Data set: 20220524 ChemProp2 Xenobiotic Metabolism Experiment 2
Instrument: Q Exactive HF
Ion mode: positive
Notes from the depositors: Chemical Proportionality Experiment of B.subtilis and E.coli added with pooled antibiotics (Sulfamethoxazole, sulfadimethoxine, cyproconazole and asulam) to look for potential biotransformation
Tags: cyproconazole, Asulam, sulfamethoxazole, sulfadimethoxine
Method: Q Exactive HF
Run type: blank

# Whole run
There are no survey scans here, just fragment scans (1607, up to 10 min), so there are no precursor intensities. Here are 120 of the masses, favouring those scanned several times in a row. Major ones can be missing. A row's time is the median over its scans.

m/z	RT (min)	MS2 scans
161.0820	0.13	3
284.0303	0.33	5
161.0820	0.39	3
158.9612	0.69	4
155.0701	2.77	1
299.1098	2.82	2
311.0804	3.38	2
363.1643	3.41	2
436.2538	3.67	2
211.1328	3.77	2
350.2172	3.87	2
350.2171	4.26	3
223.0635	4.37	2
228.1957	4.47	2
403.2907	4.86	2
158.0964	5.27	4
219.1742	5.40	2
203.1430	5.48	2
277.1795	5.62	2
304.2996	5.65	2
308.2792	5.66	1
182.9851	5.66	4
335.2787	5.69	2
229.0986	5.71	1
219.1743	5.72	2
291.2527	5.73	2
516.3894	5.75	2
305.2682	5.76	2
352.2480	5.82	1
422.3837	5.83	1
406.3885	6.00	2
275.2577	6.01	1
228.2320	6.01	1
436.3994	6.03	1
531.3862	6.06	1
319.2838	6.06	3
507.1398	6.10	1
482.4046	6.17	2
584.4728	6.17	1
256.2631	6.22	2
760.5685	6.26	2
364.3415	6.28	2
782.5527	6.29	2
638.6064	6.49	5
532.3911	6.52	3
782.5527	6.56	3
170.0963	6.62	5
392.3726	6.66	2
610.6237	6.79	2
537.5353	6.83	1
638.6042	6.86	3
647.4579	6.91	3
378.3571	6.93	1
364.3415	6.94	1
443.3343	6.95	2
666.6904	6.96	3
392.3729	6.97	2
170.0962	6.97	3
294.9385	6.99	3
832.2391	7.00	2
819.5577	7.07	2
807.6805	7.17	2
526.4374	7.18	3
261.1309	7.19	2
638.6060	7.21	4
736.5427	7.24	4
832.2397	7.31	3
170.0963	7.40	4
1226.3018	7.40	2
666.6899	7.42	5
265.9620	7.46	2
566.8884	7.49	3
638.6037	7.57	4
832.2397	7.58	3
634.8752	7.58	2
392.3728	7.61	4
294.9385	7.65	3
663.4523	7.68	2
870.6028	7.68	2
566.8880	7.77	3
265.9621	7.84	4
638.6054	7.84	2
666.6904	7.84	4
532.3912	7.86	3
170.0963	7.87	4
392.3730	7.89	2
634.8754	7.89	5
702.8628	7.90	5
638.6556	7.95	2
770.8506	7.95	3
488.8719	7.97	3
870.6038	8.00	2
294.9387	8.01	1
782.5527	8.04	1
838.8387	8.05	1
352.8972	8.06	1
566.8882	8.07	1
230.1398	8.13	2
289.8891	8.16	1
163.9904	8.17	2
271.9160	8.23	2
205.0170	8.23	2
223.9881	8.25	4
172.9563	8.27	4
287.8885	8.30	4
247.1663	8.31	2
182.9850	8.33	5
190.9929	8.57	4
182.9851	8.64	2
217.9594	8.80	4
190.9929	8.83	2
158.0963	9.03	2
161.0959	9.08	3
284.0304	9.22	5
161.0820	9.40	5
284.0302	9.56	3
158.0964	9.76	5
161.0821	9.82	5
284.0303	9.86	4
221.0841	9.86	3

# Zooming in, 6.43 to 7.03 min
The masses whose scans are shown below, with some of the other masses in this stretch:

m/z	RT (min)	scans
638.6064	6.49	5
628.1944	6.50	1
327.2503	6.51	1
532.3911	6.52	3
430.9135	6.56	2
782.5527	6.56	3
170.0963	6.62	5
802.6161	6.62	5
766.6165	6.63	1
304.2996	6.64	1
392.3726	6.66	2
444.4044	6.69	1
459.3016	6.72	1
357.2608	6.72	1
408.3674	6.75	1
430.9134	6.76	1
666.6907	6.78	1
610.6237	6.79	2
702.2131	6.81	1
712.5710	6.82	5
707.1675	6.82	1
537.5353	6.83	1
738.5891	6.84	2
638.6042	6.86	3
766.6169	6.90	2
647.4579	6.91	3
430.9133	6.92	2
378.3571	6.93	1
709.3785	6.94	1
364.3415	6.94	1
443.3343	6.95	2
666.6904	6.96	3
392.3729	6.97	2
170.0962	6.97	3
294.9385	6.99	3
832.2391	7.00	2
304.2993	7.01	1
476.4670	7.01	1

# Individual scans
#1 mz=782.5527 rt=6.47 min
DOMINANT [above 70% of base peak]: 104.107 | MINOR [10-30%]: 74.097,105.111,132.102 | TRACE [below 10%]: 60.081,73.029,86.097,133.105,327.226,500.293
Low-mass fragments fit 132.102 C6H14NO2+, 104.107 C5H14NO+, 86.097 C5H12N+, 74.097 C4H12N+, 73.029 C3H5O2+, 60.081 C3H10N+. Commonly read as 104.107 (choline), though other structures fit.

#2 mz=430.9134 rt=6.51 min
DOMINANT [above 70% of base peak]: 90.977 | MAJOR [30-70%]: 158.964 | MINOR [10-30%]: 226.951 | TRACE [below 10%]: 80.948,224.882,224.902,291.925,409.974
Reads as salt cluster ion.

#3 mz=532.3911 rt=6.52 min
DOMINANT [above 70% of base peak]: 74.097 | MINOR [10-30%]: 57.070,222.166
Low-mass fragments fit 74.097 C4H12N+, 57.070 C4H9+.

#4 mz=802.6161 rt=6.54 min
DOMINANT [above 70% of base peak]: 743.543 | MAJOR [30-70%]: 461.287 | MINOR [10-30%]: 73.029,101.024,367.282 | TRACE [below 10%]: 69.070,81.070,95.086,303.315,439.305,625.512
Ion formula C46H85NNaO8+; adduct and structure open. Another ion of the same compound would help confirm this.
Peak formulas, by exact mass: m/z 743.543 C43H76NaO8+ loss of C3H9N; m/z 461.287 C25H42NaO6+; m/z 439.305 C25H43O6+; m/z 367.282 C20H40NaO4+; m/z 101.024 C4H5O3+; m/z 95.086 C7H11+; m/z 81.070 C6H9+; m/z 73.029 C3H5O2+; m/z 69.070 C5H9+

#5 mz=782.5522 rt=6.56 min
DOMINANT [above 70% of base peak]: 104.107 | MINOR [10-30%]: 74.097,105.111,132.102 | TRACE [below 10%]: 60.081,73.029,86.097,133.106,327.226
Low-mass fragments fit 132.102 C6H14NO2+, 104.107 C5H14NO+, 86.097 C5H12N+, 74.097 C4H12N+, 73.029 C3H5O2+, 60.081 C3H10N+. Commonly read as 104.107 (choline), though other structures fit.

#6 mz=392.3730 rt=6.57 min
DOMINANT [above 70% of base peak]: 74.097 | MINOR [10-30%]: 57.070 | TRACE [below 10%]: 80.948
Low-mass fragments fit 74.097 C4H12N+, 57.070 C4H9+.

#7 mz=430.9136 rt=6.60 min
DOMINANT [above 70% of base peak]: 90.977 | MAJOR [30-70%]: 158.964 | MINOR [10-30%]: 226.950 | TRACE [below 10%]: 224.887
Reads as salt cluster ion.

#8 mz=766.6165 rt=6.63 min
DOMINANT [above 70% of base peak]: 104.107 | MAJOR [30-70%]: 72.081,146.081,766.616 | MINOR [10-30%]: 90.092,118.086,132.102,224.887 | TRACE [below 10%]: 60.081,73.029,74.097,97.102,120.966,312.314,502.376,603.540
C45H84NO8+; most likely C45H83NO8 as [M+H]+. No structure assigned.
Peak formulas, by exact mass: m/z 766.616 C45H84NO8+ (precursor); m/z 146.081 C6H12NO3+; m/z 132.102 C6H14NO2+; m/z 118.086 C5H12NO2+; m/z 104.107 C5H14NO+; m/z 97.102 C7H13+; m/z 90.092 C4H12NO+; m/z 74.097 C4H12N+; m/z 73.029 C3H5O2+; m/z 72.081 C4H10N+; m/z 60.081 C3H10N+

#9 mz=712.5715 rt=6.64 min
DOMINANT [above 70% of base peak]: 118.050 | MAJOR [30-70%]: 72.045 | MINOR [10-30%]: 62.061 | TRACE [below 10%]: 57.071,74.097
Ranked ion formulas (unconfirmed): C41H78NO8+ 0.90. The first would be C41H77NO8 as [M+H]+. Under C41H78NO8+: assigned ions: 118.050 C4H8NO3+, 74.097 C4H12N+, 72.045 C3H6NO+, 62.061 C2H8NO+, 57.071 C4H9+.

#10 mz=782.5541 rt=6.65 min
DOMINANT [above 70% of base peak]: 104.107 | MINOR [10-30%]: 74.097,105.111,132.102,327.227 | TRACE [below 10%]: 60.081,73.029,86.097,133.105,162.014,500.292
Low-mass fragments fit 132.102 C6H14NO2+, 104.107 C5H14NO+, 86.097 C5H12N+, 74.097 C4H12N+, 73.029 C3H5O2+, 60.081 C3H10N+. Commonly read as 104.107 (choline), though other structures fit.

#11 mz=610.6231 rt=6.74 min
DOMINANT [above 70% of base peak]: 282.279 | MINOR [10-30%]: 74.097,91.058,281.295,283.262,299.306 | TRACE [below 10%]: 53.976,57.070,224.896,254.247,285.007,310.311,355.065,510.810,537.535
Ranked ion formulas (unconfirmed): C38H80N3O2+ 0.56. The first would be C38H79N3O2 as [M+H]+. Under C38H80N3O2+: fragments: 537.535 C34H69N2O2+, 310.311 C20H40NO+, 299.306 C18H39N2O+, 282.279 C18H36NO+, 281.295 C18H37N2+, 74.097 C4H12N+, 57.070 C4H9+.

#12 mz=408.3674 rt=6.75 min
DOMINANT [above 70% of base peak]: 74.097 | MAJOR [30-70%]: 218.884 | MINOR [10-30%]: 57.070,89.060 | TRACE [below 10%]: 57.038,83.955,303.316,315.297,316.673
Best ion formula, uncertain: C22H50NO5+. This spectrum alone may not be enough to confirm it.
Peak formulas, by exact mass: m/z 57.070 C4H9+

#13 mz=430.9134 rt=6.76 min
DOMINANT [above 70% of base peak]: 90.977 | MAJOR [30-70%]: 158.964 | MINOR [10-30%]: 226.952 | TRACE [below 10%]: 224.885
Reads as salt cluster ion.

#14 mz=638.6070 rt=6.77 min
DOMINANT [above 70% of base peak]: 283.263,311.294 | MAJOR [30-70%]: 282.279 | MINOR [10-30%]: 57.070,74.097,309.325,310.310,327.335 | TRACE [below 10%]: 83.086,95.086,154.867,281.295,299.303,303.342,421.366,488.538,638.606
Best ion formula, uncertain: C40H80NO4+. A better scan would help confirm this.
Peak formulas, by exact mass: m/z 638.606 C40H80NO4+ (precursor); m/z 311.294 C20H39O2+; m/z 283.263 C18H35O2+; m/z 282.279 C18H36NO+; m/z 95.086 C7H11+; m/z 83.086 C6H11+; m/z 57.070 C4H9+

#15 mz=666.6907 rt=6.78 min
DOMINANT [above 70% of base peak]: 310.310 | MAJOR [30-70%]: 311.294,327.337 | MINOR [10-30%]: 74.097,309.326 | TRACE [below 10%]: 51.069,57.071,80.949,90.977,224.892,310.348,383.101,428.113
Low-mass fragments fit 74.097 C4H12N+, 57.071 C4H9+.

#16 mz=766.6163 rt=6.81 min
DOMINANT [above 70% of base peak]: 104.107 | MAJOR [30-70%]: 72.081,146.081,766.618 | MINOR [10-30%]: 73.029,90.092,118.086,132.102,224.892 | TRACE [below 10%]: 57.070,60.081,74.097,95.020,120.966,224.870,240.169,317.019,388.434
C45H84NO8+; most likely C45H83NO8 as [M+H]+. No structure assigned.
Peak formulas, by exact mass: m/z 766.618 C45H84NO8+ (precursor); m/z 146.081 C6H12NO3+; m/z 132.102 C6H14NO2+; m/z 118.086 C5H12NO2+; m/z 104.107 C5H14NO+; m/z 90.092 C4H12NO+; m/z 74.097 C4H12N+; m/z 73.029 C3H5O2+; m/z 72.081 C4H10N+; m/z 60.081 C3H10N+; m/z 57.070 C4H9+

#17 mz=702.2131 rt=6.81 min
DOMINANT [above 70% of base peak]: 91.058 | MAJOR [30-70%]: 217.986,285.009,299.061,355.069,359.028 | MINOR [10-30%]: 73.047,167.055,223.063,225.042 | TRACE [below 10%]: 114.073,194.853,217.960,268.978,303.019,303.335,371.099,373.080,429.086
Reads as siloxane background ion.

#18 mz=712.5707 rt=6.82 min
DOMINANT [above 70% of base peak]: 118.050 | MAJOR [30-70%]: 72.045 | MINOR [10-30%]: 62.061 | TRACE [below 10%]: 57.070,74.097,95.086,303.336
Ranked ion formulas (unconfirmed): C41H78NO8+ 0.80. The first would be C41H77NO8 as [M+H]+. Under C41H78NO8+: fragments: 118.050 C4H8NO3+, 95.086 C7H11+, 74.097 C4H12N+, 72.045 C3H6NO+, 62.061 C2H8NO+, 57.070 C4H9+.

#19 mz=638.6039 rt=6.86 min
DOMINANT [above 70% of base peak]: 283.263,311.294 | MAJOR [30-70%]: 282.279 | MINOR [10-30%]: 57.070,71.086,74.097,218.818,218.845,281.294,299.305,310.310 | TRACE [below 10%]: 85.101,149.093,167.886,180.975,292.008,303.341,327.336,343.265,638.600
Low-mass fragments fit 85.101 C6H13+, 74.097 C4H12N+, 71.086 C5H11+, 57.070 C4H9+.

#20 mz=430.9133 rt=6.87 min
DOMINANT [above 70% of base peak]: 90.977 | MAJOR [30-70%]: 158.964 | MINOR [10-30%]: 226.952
Reads as salt cluster ion.

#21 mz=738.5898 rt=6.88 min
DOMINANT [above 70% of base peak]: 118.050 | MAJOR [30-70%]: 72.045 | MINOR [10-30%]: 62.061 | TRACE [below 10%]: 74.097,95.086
Low-mass fragments fit 118.050 C4H8NO3+, 95.086 C7H11+, 74.097 C4H12N+, 72.045 C3H6NO+. Ranked ion formulas (unconfirmed): C43H80NO8+ 0.12.

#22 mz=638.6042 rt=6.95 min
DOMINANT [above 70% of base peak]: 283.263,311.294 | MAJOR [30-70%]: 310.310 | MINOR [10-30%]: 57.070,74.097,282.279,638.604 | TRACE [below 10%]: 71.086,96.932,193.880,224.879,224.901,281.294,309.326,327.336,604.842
Low-mass fragments fit 74.097 C4H12N+, 71.086 C5H11+, 57.070 C4H9+.

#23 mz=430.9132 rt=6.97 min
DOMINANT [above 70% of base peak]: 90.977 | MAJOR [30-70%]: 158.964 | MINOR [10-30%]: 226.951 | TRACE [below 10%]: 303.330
Reads as salt cluster ion.

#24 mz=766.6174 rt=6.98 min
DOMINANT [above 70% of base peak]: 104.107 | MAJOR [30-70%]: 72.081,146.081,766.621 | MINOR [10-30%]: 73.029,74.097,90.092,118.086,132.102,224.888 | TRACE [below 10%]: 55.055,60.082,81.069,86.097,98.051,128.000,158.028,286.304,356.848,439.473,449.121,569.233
C45H84NO8+; most likely C45H83NO8 as [M+H]+. No structure assigned.
Peak formulas, by exact mass: m/z 766.621 C45H84NO8+ (precursor); m/z 146.081 C6H12NO3+; m/z 132.102 C6H14NO2+; m/z 118.086 C5H12NO2+; m/z 104.107 C5H14NO+; m/z 90.092 C4H12NO+; m/z 86.097 C5H12N+; m/z 81.069 C6H9+; m/z 74.097 C4H12N+; m/z 73.029 C3H5O2+; m/z 72.081 C4H10N+; m/z 60.082 C3H10N+; m/z 55.055 C4H7+

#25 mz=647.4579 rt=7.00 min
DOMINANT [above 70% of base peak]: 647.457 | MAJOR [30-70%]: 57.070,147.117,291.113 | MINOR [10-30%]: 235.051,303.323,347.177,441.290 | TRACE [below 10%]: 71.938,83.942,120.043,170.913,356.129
C42H64O3P+; most likely C42H63O3P as [M+H]+. No structure assigned. Class: Benzene and substituted derivatives.
Peak formulas, by exact mass: m/z 647.457 C42H64O3P+ (precursor); m/z 347.177 C20H28O3P+; m/z 235.051 C12H12O3P+; m/z 147.117 C11H15+; m/z 57.070 C4H9+

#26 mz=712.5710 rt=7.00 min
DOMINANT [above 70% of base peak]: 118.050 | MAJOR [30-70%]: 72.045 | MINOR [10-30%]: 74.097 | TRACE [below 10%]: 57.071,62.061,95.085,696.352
Ion C41H78NO8+; neutral C41H77NO8, RDBE 4; structure open.
Peak formulas, by exact mass: m/z 118.050 C4H8NO3+; m/z 95.085 C7H11+; m/z 74.097 C4H12N+; m/z 72.045 C3H6NO+; m/z 62.061 C2H8NO+; m/z 57.071 C4H9+

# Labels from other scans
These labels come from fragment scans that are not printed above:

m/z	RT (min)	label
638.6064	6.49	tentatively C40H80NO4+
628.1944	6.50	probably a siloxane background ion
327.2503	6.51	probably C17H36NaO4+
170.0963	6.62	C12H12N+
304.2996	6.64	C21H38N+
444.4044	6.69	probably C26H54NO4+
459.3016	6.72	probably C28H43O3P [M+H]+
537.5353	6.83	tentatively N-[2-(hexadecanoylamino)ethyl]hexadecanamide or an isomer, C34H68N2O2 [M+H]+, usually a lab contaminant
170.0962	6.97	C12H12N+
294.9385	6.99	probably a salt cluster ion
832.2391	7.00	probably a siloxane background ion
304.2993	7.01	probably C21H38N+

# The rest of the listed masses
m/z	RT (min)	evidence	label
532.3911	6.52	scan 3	unknown
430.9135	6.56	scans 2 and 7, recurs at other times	probably a salt cluster ion (perhaps background, or a peak's tail)
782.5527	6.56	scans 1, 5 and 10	unknown
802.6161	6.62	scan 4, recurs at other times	probably C46H85NNaO8+ (perhaps background, or a peak's tail)
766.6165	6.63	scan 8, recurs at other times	probably C45H83NO8 [M+H]+ (perhaps background, or a peak's tail)
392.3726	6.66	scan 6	unknown
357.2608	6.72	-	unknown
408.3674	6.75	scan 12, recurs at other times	tentatively C22H50NO5+ (perhaps background, or a peak's tail)
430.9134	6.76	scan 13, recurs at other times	probably a salt cluster ion (perhaps background, or a peak's tail)
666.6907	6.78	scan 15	unknown
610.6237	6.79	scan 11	unknown
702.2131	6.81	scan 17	probably a siloxane background ion
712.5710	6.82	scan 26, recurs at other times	C41H78NO8+ (perhaps background, or a peak's tail)
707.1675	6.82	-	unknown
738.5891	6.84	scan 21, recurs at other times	unknown (perhaps background, or a peak's tail)
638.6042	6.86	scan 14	tentatively C40H80NO4+
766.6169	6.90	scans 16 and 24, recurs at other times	probably C45H83NO8 [M+H]+ (perhaps background, or a peak's tail)
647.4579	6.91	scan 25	probably C42H63O3P [M+H]+
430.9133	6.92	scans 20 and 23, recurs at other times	probably a salt cluster ion (perhaps background, or a peak's tail)
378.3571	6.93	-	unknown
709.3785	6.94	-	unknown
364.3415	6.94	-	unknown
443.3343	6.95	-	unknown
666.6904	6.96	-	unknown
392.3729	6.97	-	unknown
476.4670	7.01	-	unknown